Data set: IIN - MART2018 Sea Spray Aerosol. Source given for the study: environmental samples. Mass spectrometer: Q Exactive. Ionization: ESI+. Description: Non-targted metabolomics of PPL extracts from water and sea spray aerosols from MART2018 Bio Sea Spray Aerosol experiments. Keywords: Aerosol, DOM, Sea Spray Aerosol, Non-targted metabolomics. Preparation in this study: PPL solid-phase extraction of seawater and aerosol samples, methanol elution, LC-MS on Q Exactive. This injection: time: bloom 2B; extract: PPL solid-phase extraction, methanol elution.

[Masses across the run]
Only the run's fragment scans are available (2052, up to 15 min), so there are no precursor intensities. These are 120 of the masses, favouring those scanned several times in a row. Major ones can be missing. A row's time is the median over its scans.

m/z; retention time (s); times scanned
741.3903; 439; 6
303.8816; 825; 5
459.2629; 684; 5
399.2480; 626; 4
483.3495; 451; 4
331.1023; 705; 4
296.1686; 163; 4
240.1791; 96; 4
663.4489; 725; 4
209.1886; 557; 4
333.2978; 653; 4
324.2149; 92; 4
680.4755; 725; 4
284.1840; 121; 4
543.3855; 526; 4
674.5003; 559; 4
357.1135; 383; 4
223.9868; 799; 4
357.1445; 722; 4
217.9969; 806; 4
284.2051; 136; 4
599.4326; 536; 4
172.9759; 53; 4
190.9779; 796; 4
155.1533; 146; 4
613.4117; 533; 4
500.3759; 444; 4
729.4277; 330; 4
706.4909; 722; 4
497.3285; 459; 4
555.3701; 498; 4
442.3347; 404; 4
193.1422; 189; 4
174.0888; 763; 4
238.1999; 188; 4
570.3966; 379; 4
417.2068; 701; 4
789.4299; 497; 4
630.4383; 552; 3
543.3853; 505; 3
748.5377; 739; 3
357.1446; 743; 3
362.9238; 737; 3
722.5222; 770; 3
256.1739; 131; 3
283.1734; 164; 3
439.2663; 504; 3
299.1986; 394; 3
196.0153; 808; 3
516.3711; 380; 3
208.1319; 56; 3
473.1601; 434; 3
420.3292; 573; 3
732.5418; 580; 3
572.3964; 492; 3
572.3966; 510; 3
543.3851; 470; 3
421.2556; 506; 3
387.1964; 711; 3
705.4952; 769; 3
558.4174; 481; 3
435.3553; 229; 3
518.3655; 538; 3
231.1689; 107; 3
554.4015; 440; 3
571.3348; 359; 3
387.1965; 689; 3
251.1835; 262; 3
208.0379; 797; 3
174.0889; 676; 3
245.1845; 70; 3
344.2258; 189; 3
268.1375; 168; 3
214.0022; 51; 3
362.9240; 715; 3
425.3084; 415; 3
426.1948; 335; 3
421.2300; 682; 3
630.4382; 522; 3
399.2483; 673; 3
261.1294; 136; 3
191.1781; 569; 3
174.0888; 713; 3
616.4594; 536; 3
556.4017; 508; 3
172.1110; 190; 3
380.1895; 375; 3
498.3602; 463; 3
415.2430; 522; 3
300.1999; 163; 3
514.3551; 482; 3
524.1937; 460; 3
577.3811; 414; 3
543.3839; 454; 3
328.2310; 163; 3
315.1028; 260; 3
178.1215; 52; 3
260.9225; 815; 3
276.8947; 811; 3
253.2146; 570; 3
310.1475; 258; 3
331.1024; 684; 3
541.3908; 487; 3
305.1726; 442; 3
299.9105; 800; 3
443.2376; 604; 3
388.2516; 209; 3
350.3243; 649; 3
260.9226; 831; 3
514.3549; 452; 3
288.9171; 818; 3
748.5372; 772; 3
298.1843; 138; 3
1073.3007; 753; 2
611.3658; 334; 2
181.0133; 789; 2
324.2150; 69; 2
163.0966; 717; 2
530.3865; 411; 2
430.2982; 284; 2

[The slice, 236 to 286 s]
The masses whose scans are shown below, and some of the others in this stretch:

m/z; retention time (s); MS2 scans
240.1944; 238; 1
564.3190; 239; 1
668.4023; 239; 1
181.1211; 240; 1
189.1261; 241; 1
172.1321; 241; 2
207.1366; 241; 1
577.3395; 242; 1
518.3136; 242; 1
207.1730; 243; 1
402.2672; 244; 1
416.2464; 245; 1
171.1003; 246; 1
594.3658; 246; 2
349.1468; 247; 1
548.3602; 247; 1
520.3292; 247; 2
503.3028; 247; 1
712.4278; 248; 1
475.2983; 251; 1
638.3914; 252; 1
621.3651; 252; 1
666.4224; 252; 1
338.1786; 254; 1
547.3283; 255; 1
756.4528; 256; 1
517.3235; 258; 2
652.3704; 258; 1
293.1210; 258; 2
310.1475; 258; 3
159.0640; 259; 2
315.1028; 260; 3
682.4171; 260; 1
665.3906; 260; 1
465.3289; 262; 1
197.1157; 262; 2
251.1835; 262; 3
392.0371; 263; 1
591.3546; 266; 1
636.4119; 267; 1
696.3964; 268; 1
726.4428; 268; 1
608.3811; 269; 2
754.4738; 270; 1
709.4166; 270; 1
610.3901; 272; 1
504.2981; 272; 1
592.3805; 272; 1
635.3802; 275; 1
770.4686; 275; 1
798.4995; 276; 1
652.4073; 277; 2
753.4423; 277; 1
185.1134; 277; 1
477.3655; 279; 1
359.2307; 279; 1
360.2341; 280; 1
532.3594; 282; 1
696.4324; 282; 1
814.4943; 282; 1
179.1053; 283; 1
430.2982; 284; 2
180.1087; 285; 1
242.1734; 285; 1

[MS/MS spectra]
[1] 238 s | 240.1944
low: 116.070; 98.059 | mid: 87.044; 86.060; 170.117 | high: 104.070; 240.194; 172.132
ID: Composition C14H26NO2+; not identified further. Estimated probability 1.00.
Annotated peaks: m/z 86.060 C4H8NO+; m/z 87.044 C4H7O2+; m/z 98.059 C5H8NO+; m/z 104.070 C4H10NO2+; m/z 116.070 C5H10NO2+; m/z 170.117 C9H16NO2+; m/z 172.132 C9H18NO2+; m/z 240.194 C14H26NO2+ (precursor)

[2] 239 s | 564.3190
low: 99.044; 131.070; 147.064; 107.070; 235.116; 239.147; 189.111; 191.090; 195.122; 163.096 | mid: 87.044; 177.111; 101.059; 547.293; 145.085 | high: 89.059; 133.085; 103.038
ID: C23H50NO14+; most likely C23H46O14 as [M+NH4]+. No structure assigned. Estimated probability 0.99.
Annotated peaks: m/z 87.044 C4H7O2+; m/z 89.059 C4H9O2+; m/z 99.044 C5H7O2+; m/z 101.059 C5H9O2+; m/z 103.038 C4H7O3+; m/z 107.070 C4H11O3+; m/z 131.070 C6H11O3+; m/z 133.085 C6H13O3+; m/z 145.085 C7H13O3+; m/z 147.064 C6H11O4+; m/z 163.096 C7H15O4+; m/z 177.111 C8H17O4+; m/z 189.111 C9H17O4+; m/z 191.090 C8H15O5+; m/z 195.122 C8H19O5+; m/z 235.116 C10H19O6+; m/z 239.147 C10H23O6+; m/z 547.293 C23H47O14+

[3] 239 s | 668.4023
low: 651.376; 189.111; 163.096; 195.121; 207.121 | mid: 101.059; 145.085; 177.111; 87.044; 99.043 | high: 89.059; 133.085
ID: C28H62NO16+; most likely C28H58O16 as [M+NH4]+. No structure assigned. Estimated probability 0.96.
Annotated peaks: m/z 87.044 C4H7O2+; m/z 89.059 C4H9O2+; m/z 99.043 C5H7O2+; m/z 101.059 C5H9O2+; m/z 133.085 C6H13O3+; m/z 145.085 C7H13O3+; m/z 163.096 C7H15O4+; m/z 177.111 C8H17O4+; m/z 189.111 C9H17O4+; m/z 195.121 C8H19O5+; m/z 207.121 C9H19O5+; m/z 651.376 C28H59O16+

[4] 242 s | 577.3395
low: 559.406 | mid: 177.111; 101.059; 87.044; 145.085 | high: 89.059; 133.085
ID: C25H53O14+; most likely C25H52O14 as [M+H]+. No structure assigned. Estimated probability 0.92.
Annotated peaks: m/z 87.044 C4H7O2+; m/z 89.059 C4H9O2+; m/z 101.059 C5H9O2+; m/z 133.085 C6H13O3+; m/z 145.085 C7H13O3+; m/z 177.111 C8H17O4+

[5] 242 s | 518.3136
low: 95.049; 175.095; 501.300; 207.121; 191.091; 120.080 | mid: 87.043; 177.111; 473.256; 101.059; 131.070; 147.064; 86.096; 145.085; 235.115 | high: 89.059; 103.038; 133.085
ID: C22H48NO12+; most likely C22H44O12 as [M+NH4]+. No structure assigned. Estimated probability 0.92.
Annotated peaks: m/z 87.043 C4H7O2+; m/z 89.059 C4H9O2+; m/z 95.049 C6H7O+; m/z 101.059 C5H9O2+; m/z 103.038 C4H7O3+; m/z 131.070 C6H11O3+; m/z 133.085 C6H13O3+; m/z 145.085 C7H13O3+; m/z 147.064 C6H11O4+; m/z 175.095 C8H15O4+; m/z 177.111 C8H17O4+; m/z 191.091 C8H15O5+; m/z 207.121 C9H19O5+; m/z 235.115 C10H19O6+; m/z 473.256 C20H41O12+
Structure candidates for C22H44O12 [M+NH4]+, most likely first: CCOC(=O)COCCOCCOCCOCCOCCOCCOCCOCCOCCO (in silico): 20%; COC(=O)CCOCCOCCOCCOCCOCCOCCOCCOCCOCCO: 3%; none of these: 77%

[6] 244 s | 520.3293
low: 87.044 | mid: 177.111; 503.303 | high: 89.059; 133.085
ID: Putatively undecaethylene glycol (C22H46O12, [M+NH4]+): OCCOCCOCCOCCOCCOCCOCCOCCOCCOCCOCCO.
Annotated peaks: m/z 87.044 C4H7O2+; m/z 89.059 C4H9O2+ (*CCOCCO); m/z 133.085 C6H13O3+ (*CCOCCOCCO); m/z 177.111 C8H17O4+ (*CCOCCOCCOCCO); m/z 503.303 C22H47O12+

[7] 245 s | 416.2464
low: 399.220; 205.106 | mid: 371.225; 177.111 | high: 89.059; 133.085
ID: C17H38NO10+; most likely C17H34O10 as [M+NH4]+. No structure assigned. Estimated probability 0.93.
Annotated peaks: m/z 89.059 C4H9O2+; m/z 133.085 C6H13O3+; m/z 177.111 C8H17O4+; m/z 205.106 C9H17O5+; m/z 371.225 C16H35O9+; m/z 399.220 C17H35O10+
Structure candidates for C17H34O10 [M+NH4]+, most likely first: O=COCCOCCOCCOCCOCCOCCOCCOCCO (in silico): 20%; none of these: 80%

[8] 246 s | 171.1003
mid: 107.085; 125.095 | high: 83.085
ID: Composition C9H15O3+; not identified further. Estimated probability 1.00.
Annotated peaks: m/z 83.085 C6H11+; m/z 107.085 C8H11+; m/z 125.095 C8H13O+

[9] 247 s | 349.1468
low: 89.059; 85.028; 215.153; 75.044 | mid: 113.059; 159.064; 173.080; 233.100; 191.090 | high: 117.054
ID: Tentative composition C15H25O9+. Estimated probability 0.85.
Annotated peaks: m/z 75.044 C3H7O2+; m/z 85.028 C4H5O2+; m/z 89.059 C4H9O2+; m/z 113.059 C6H9O2+; m/z 117.054 C5H9O3+; m/z 159.064 C7H11O4+; m/z 173.080 C8H13O4+; m/z 191.090 C8H15O5+; m/z 233.100 C10H17O6+

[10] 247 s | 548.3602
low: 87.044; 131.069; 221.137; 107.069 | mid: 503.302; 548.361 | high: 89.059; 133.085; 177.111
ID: C24H54NO12+; most likely C24H50O12 as [M+NH4]+. No structure assigned. Estimated probability 0.94.
Annotated peaks: m/z 87.044 C4H7O2+; m/z 89.059 C4H9O2+; m/z 107.069 C4H11O3+; m/z 131.069 C6H11O3+; m/z 133.085 C6H13O3+; m/z 177.111 C8H17O4+; m/z 221.137 C10H21O5+; m/z 503.302 C22H47O12+; m/z 548.361 C24H54NO12+ (precursor)
Structure candidates for C24H50O12 [M+NH4]+, most likely first: CCOCCOCCOCCOCCOCCOCCOCCOCCOCCOCCOCCO (in silico): 13%; none of these: 87%

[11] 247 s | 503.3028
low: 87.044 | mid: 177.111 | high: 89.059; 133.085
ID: Comes out with scan 6, and together they fit one molecule, C22H46O12, as [M+NH4]+ there and [M+H]+ here. [M+H]+, C22H46O12, OCCOCCOCCOCCOCCOCCOCCOCCOCCOCCOCCO, undecaethylene glycol [level 2].
Annotated peaks: m/z 87.044 C4H7O2+; m/z 89.059 C4H9O2+ (*CCOCCO); m/z 133.085 C6H13O3+ (*CCOCCOCCO); m/z 177.111 C8H17O4+ (*CCOCCOCCOCCO)

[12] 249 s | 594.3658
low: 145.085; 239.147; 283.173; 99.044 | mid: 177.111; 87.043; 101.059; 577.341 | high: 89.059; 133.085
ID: Comes out with scan 4, and the two masses fit one molecule, C25H52O14, as [M+H]+ there and [M+NH4]+ here. The ion is then C25H56NO14+.
Annotated peaks: m/z 87.043 C4H7O2+; m/z 89.059 C4H9O2+; m/z 99.044 C5H7O2+; m/z 101.059 C5H9O2+; m/z 133.085 C6H13O3+; m/z 145.085 C7H13O3+; m/z 177.111 C8H17O4+; m/z 239.147 C10H23O6+; m/z 283.173 C12H27O7+; m/z 577.341 C25H53O14+
Structure candidates for C25H52O14 [M+NH4]+, most likely first: OCCOCCOCCOCCOCCOCCOCC(O)COCCOCCOCCOCCOCCO (in silico): 7%; OCCOCCOCCOCCOCCOCCOCCOCCOCCOCCOCCOCC(O)CO (in silico): 5%; COC(O)COCCOCCOCCOCCOCCOCCOCCOCCOCCOCCOCCO: 4%; OCCOCCOCCOCCOCCOCCOCCOCC(O)COCCOCCOCCOCCO (in silico): 3%; none of these: 81%

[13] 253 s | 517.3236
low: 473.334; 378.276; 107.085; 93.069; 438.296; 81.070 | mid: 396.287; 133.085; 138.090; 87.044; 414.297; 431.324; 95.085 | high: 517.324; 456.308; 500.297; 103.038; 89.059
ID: Composition C29H45N2O6+; not identified further. Estimated probability 0.99.
Annotated peaks: m/z 81.070 C6H9+; m/z 87.044 C4H7O2+; m/z 93.069 C7H9+; m/z 95.085 C7H11+; m/z 103.038 C4H7O3+; m/z 107.085 C8H11+; m/z 138.090 C8H12NO+; m/z 378.276 C26H36NO+; m/z 396.287 C26H38NO2+; m/z 414.297 C26H40NO3+; m/z 431.324 C26H43N2O3+; m/z 438.296 C28H40NO3+; m/z 456.308 C28H42NO4+; m/z 473.334 C28H45N2O4+; m/z 500.297 C29H42NO6+; m/z 517.324 C29H45N2O6+ (precursor)

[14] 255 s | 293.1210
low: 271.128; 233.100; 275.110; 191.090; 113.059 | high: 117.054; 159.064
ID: C12H21O8+; most likely C12H20O8 as [M+H]+. No structure assigned. Estimated probability 0.98. Class: Glycerolipids.
Annotated peaks: m/z 113.059 C6H9O2+; m/z 117.054 C5H9O3+; m/z 159.064 C7H11O4+; m/z 191.090 C8H15O5+; m/z 233.100 C10H17O6+; m/z 275.110 C12H19O7+
Structure candidates for C12H20O8 [M+H]+, most likely first: [3-(2,3-diacetyloxypropoxy)-2-hydroxypropyl] acetate, CC(=O)OCC(O)COCC(COC(C)=O)OC(C)=O: 18%; CC(=O)OCC(COCC(CO)OC(C)=O)OC(C)=O: 15%; [2-(2,3-diacetyloxypropoxy)-3-hydroxypropyl] acetate, CC(=O)OCC(CO)OCC(COC(C)=O)OC(C)=O: 10%; none of these: 57%

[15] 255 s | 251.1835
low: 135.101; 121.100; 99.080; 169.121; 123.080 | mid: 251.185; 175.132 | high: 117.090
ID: C12H27O5+; most likely C12H26O5 as [M+H]+. No structure assigned. Estimated probability 0.98.
Annotated peaks: m/z 99.080 C6H11O+; m/z 117.090 C6H13O2+; m/z 121.100 C9H13+; m/z 123.080 C8H11O+; m/z 135.101 C6H15O3+; m/z 169.121 C10H17O2+; m/z 175.132 C9H19O3+; m/z 251.185 C12H27O5+ (precursor)
Structure candidates for C12H26O5 [M+H]+, most likely first: Tetrapropylene glycol, CC(O)COC(C)COC(C)COC(C)CO: 16%; 3-[3-[3-(3-hydroxypropoxy)propoxy]propoxy]propan-1-ol, OCCCOCCCOCCCOCCCO: 7%; CC(O)COC(C)COCC(C)OCC(C)O: 6%; CC(O)COCC(C)OC(C)COCC(C)O: 4%; none of these: 67%

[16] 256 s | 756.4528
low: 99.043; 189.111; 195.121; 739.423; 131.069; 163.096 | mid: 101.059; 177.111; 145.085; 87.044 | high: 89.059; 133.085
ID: By mass alone: 145.085 C7H13O3+, 133.085 C6H13O3+, 101.059 C5H9O2+, 99.043 C5H7O2+, 89.059 C4H9O2+, 87.044 C4H7O2+.

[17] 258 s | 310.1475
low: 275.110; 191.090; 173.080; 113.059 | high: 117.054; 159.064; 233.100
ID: Appears at about the same time as scan 14, and the two masses fit one molecule, C12H20O8, as [M+H]+ there and [M+NH4]+ here. The ion is then C12H24NO8+.
Annotated peaks: m/z 113.059 C6H9O2+; m/z 117.054 C5H9O3+; m/z 159.064 C7H11O4+; m/z 173.080 C8H13O4+; m/z 191.090 C8H15O5+; m/z 233.100 C10H17O6+; m/z 275.110 C12H19O7+

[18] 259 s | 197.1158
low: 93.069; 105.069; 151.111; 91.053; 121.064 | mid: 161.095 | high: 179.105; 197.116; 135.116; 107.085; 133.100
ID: Level 2: Loliolide | C11H16O3 | [M+H]+ | CC1(C)CC(O)CC2(C)OC(=O)C=C12.
Annotated peaks: m/z 91.053 C7H7+; m/z 93.069 C7H9+; m/z 105.069 C8H9+; m/z 107.085 C8H11+; m/z 121.064 C8H9O+; m/z 133.100 C10H13+; m/z 135.116 C10H15+; m/z 151.111 C10H15O+; m/z 161.095 C11H13O+; m/z 179.105 C11H15O2+; m/z 197.116 C11H17O3+ (precursor)

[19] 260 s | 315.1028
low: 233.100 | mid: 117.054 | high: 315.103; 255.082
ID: Elutes with scan 14, and the two masses fit one molecule, C12H20O8, as [M+H]+ there and [M+Na]+ here. That would make the ion C12H20NaO8+.
Annotated peaks: m/z 117.054 C5H9O3+; m/z 233.100 C10H17O6+; m/z 255.082 C10H16NaO6+; m/z 315.103 C12H20NaO8+ (precursor)
Structure candidates for C12H20O8 [M+Na]+, most likely first: [3-(2,3-diacetyloxypropoxy)-2-hydroxypropyl] acetate, CC(=O)OCC(O)COCC(COC(C)=O)OC(C)=O: 33%; CC(=O)OCC(COCC(CO)OC(C)=O)OC(C)=O: 16%; [2-(2,3-diacetyloxypropoxy)-3-hydroxypropyl] acetate, CC(=O)OCC(CO)OCC(COC(C)=O)OC(C)=O: 9%; [3-acetyloxy-2-(2-acetyloxy-1-methoxyethoxy)propyl] acetate, COC(COC(C)=O)OC(COC(C)=O)COC(C)=O: 3%; none of these: 39%

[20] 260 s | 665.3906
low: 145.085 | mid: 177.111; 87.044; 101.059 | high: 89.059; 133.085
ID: Tentative composition C29H61O16+. Estimated probability 0.56.
Annotated peaks: m/z 87.044 C4H7O2+; m/z 89.059 C4H9O2+; m/z 101.059 C5H9O2+; m/z 133.085 C6H13O3+; m/z 145.085 C7H13O3+; m/z 177.111 C8H17O4+
Structure candidates for C29H60O16 [M+H]+, most likely first: OCCOCCOCCOCCOCCOCCOCCOCC(O)COCCOCCOCCOCCOCCOCCO (in silico): 5%; OCCOCCOCCOCCOCCOCCOCCOCCOCCOCCOCCOCCOCCOCC(O)CO (in silico): 3%; OCCOCCOCCOCCOCCOCCOCCOCOCCOCCOCCOCCOCCOCCOCCO (in silico): 3%; none of these: 89%

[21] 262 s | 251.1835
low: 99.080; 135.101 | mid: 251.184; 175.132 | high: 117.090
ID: C12H27O5+; most likely C12H26O5 as [M+H]+. No structure assigned. Estimated probability 1.00. Class: Organooxygen compounds.
Annotated peaks: m/z 99.080 C6H11O+; m/z 117.090 C6H13O2+; m/z 135.101 C6H15O3+; m/z 175.132 C9H19O3+; m/z 251.184 C12H27O5+ (precursor)
Structure candidates for C12H26O5 [M+H]+, most likely first: CC(O)COCC(C)OC(C)COCC(C)O: 29%; Tetrapropylene glycol, CC(O)COC(C)COC(C)COC(C)CO: 18%; CC(O)COC(C)COCC(C)OCC(C)O: 17%; 1-[2-[2-(2-hydroxypropoxy)propoxy]propoxy]propan-2-ol, CC(O)COCC(C)OCC(C)OCC(C)O: 9%; 3-[3-[3-(3-hydroxypropoxy)propoxy]propoxy]propan-1-ol, OCCCOCCCOCCCOCCCO: 9%; none of these: 18%

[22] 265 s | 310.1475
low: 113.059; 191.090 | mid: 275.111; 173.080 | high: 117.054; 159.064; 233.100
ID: Comes out with scan 14, and the two masses fit one molecule, C12H20O8, as [M+H]+ there and [M+NH4]+ here. The ion is then C12H24NO8+.
Annotated peaks: m/z 113.059 C6H9O2+; m/z 117.054 C5H9O3+; m/z 159.064 C7H11O4+; m/z 173.080 C8H13O4+; m/z 191.090 C8H15O5+; m/z 233.100 C10H17O6+; m/z 275.111 C12H19O7+

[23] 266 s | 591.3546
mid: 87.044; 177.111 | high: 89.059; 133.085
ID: Neutral formula C26H54O14 ([M+H]+); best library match HO-PEG13-OH, SMILES OCCOCCOCCOCCOCCOCCOCCOCCOCCOCCOCCOCCOCCO.
Annotated peaks: m/z 87.044 C4H7O2+; m/z 89.059 C4H9O2+ (*CCOCCO); m/z 133.085 C6H13O3+ (*CCOCCOCCO); m/z 177.111 C8H17O4+ (*CCOCCOCCOCCO)

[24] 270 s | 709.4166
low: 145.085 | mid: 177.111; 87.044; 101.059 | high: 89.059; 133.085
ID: Tentative composition C31H65O17+. Another ion of the same compound would help confirm this. Estimated probability 0.84.
Annotated peaks: m/z 87.044 C4H7O2+; m/z 89.059 C4H9O2+; m/z 101.059 C5H9O2+; m/z 133.085 C6H13O3+; m/z 145.085 C7H13O3+; m/z 177.111 C8H17O4+

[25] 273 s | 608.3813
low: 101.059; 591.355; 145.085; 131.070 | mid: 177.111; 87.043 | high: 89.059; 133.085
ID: Comes out with scan 23, and the two masses fit one molecule, C26H54O14, as [M+H]+ there and [M+NH4]+ here. Formula C26H54O14, ion [M+NH4]+. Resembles HO-PEG13-OH (OCCOCCOCCOCCOCCOCCOCCOCCOCCOCCOCCOCCOCCO) but not peak for peak; possibly an isomer.
Annotated peaks: m/z 87.043 C4H7O2+; m/z 89.059 C4H9O2+; m/z 133.085 C6H13O3+; m/z 177.111 C8H17O4+; m/z 591.355 C26H55O14+

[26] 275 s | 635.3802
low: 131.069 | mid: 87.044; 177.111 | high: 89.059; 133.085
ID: [M+H]+ of C28H58O15, probably HO-PEG14-OH, OCCOCCOCCOCCOCCOCCOCCOCCOCCOCCOCCOCCOCCOCCO. Estimated probability 0.83.
Annotated peaks: m/z 87.044 C4H7O2+; m/z 89.059 C4H9O2+ (*CCOCCO); m/z 131.069 C6H11O3+; m/z 133.085 C6H13O3+ (*CCOCCOCCO); m/z 177.111 C8H17O4+ (*CCOCCOCCOCCO)
Structure candidates for C28H58O15 [M+H]+, most likely first: HO-PEG14-OH, OCCOCCOCCOCCOCCOCCOCCOCCOCCOCCOCCOCCOCCOCCO: 83%; none of these: 17%

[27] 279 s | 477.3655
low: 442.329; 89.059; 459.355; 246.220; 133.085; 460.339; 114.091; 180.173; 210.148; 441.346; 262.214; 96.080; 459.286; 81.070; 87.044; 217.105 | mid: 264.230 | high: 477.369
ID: Precursor loses NH3 to 460.339, H2O to 459.355, H2O + NH3 to 442.329, 2 H2O to 441.346. By mass alone: 133.085 C6H13O3+, 114.091 C6H12NO+, 96.080 C6H10N+, 89.059 C4H9O2+, 87.044 C4H7O2+, 81.070 C6H9+.

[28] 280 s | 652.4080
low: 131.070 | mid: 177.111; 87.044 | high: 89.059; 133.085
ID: Appears at about the same time as scan 26, and the two masses fit one molecule, C28H58O15, as [M+H]+ there and [M+NH4]+ here. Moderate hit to HO-PEG14-OH, OCCOCCOCCOCCOCCOCCOCCOCCOCCOCCOCCOCCOCCOCCO; C28H58O15 as [M+NH4]+. The formula is firmer than the structure.
Annotated peaks: m/z 87.044 C4H7O2+; m/z 89.059 C4H9O2+; m/z 131.070 C6H11O3+; m/z 133.085 C6H13O3+; m/z 177.111 C8H17O4+

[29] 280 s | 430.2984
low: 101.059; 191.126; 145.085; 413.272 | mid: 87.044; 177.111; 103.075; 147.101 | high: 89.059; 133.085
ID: C19H44NO9+; most likely C19H40O9 as [M+NH4]+. No structure assigned. Estimated probability 0.98. Class: Organooxygen compounds.
Annotated peaks: m/z 87.044 C4H7O2+; m/z 89.059 C4H9O2+; m/z 101.059 C5H9O2+; m/z 103.075 C5H11O2+; m/z 133.085 C6H13O3+; m/z 145.085 C7H13O3+; m/z 147.101 C7H15O3+; m/z 177.111 C8H17O4+; m/z 191.126 C9H19O4+; m/z 413.272 C19H41O9+

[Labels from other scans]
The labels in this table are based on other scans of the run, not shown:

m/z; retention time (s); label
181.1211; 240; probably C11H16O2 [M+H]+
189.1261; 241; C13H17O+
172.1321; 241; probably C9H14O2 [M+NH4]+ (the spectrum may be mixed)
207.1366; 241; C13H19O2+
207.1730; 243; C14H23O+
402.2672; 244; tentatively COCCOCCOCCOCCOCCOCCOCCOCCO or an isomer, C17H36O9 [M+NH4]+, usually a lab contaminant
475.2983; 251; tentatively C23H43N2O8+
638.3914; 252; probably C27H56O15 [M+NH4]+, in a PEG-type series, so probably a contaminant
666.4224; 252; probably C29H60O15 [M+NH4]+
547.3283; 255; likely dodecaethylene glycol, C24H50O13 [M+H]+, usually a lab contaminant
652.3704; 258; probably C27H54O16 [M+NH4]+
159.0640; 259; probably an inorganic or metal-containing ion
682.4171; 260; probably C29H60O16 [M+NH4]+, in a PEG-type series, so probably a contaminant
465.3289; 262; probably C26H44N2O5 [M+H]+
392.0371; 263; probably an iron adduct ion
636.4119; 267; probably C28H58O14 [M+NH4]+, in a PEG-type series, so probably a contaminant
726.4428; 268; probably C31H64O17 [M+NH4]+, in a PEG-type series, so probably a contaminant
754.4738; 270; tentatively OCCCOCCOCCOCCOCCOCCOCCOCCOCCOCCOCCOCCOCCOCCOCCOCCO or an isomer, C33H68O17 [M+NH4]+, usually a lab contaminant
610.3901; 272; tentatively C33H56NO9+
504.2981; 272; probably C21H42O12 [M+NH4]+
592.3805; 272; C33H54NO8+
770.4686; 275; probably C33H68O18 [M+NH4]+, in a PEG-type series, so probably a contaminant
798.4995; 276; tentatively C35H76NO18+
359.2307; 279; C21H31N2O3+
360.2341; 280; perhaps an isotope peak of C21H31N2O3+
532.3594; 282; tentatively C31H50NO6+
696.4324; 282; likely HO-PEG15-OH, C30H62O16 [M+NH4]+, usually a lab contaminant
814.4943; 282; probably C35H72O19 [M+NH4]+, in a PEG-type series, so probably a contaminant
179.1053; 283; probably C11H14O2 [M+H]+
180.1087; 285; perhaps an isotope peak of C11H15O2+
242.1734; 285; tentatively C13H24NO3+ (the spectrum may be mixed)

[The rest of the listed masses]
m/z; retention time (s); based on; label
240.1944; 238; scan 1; C14H26NO2+
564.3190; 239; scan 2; probably C23H46O14 [M+NH4]+
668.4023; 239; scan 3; probably C28H58O16 [M+NH4]+, in a PEG-type series, so probably a contaminant
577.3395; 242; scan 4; probably C25H52O14 [M+H]+, in a PEG-type series, so probably a contaminant
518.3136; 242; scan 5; probably C22H44O12 [M+NH4]+, in a PEG-type series, so probably a contaminant
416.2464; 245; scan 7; probably C17H34O10 [M+NH4]+
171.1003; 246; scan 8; C9H15O3+
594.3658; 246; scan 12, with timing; probably [M+NH4]+ of the molecule that gives 577.3395 (C25H52O14), in a PEG-type series, so probably a contaminant
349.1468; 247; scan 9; tentatively C15H25O9+
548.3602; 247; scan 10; probably C24H50O12 [M+NH4]+, in a PEG-type series, so probably a contaminant
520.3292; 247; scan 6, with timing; probably [M+NH4]+ of the molecule that gives 503.3028 (putatively undecaethylene glycol), usually a lab contaminant
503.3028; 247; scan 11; putatively undecaethylene glycol, C22H46O12 [M+H]+, usually a lab contaminant
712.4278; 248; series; probably an ethoxylated polymer, in a series with steps of C2H4O
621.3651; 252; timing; probably [M+H]+ of the molecule that gives 638.3914 (C27H56O15), in a PEG-type series, so probably a contaminant
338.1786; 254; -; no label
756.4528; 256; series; probably an ethoxylated polymer, in a series with steps of C2H4O
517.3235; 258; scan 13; C29H45N2O6+
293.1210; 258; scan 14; probably C12H20O8 [M+H]+
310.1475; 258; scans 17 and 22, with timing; probably [M+NH4]+ of the molecule that gives 293.1210 (C12H20O8)
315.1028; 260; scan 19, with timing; probably [M+Na]+ of the molecule that gives 293.1210 (C12H20O8)
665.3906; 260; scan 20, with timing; probably [M+H]+ of the molecule that gives 682.4171 (C29H60O16), in a PEG-type series, so probably a contaminant
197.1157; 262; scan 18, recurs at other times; putatively Loliolide, C11H16O3 [M+H]+ (perhaps background, or a peak's tail)
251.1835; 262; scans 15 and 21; probably C12H26O5 [M+H]+
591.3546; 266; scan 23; putatively HO-PEG13-OH, C26H54O14 [M+H]+, usually a lab contaminant
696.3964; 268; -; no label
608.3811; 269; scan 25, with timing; probably [M+NH4]+ of the molecule that gives 591.3546 (putatively HO-PEG13-OH), usually a lab contaminant
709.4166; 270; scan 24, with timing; probably [M+H]+ of the molecule that gives 726.4428 (C31H64O17), in a PEG-type series, so probably a contaminant
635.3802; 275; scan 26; likely HO-PEG14-OH, C28H58O15 [M+H]+, usually a lab contaminant
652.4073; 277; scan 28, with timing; probably [M+NH4]+ of the molecule that gives 635.3802 (likely HO-PEG14-OH), usually a lab contaminant
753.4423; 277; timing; probably [M+H]+ of the molecule that gives 770.4686 (C33H68O18), in a PEG-type series, so probably a contaminant
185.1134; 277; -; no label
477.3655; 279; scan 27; no label
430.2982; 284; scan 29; probably C19H40O9 [M+NH4]+

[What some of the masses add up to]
- At 242 s, 2 masses probably come from one molecule, C25H52O14, in a PEG-type series, so probably a contaminant: 577.3395 [M+H]+ and 594.3658 [M+NH4]+.
- At 247 s, 2 masses probably come from one molecule, putatively undecaethylene glycol (C22H46O12), usually a lab contaminant: 503.3028 [M+H]+ and 520.3292 [M+NH4]+.
- At 252 s, 2 masses probably come from one molecule, C27H56O15, in a PEG-type series, so probably a contaminant: 638.3914 [M+NH4]+ and 621.3651 [M+H]+.
- At 258 s, 3 masses probably come from one molecule, C12H20O8: 293.1210 [M+H]+, 315.1028 [M+Na]+ and 310.1475 [M+NH4]+.
- At 260 s, 2 masses probably come from one molecule, C29H60O16, in a PEG-type series, so probably a contaminant: 682.4171 [M+NH4]+ and 665.3906 [M+H]+.
- At 266 s, 2 masses probably come from one molecule, putatively HO-PEG13-OH (C26H54O14), usually a lab contaminant: 591.3546 [M+H]+ and 608.3811 [M+NH4]+.
- At 268 s, 2 masses probably come from one molecule, C31H64O17, in a PEG-type series, so probably a contaminant: 726.4428 [M+NH4]+ and 709.4166 [M+H]+.
- At 275 s, 2 masses probably come from one molecule, likely HO-PEG14-OH (C28H58O15), usually a lab contaminant: 635.3802 [M+H]+ and 652.4073 [M+NH4]+.
- At 275 s, 2 masses probably come from one molecule, C33H68O18, in a PEG-type series, so probably a contaminant: 770.4686 [M+NH4]+ and 753.4423 [M+H]+.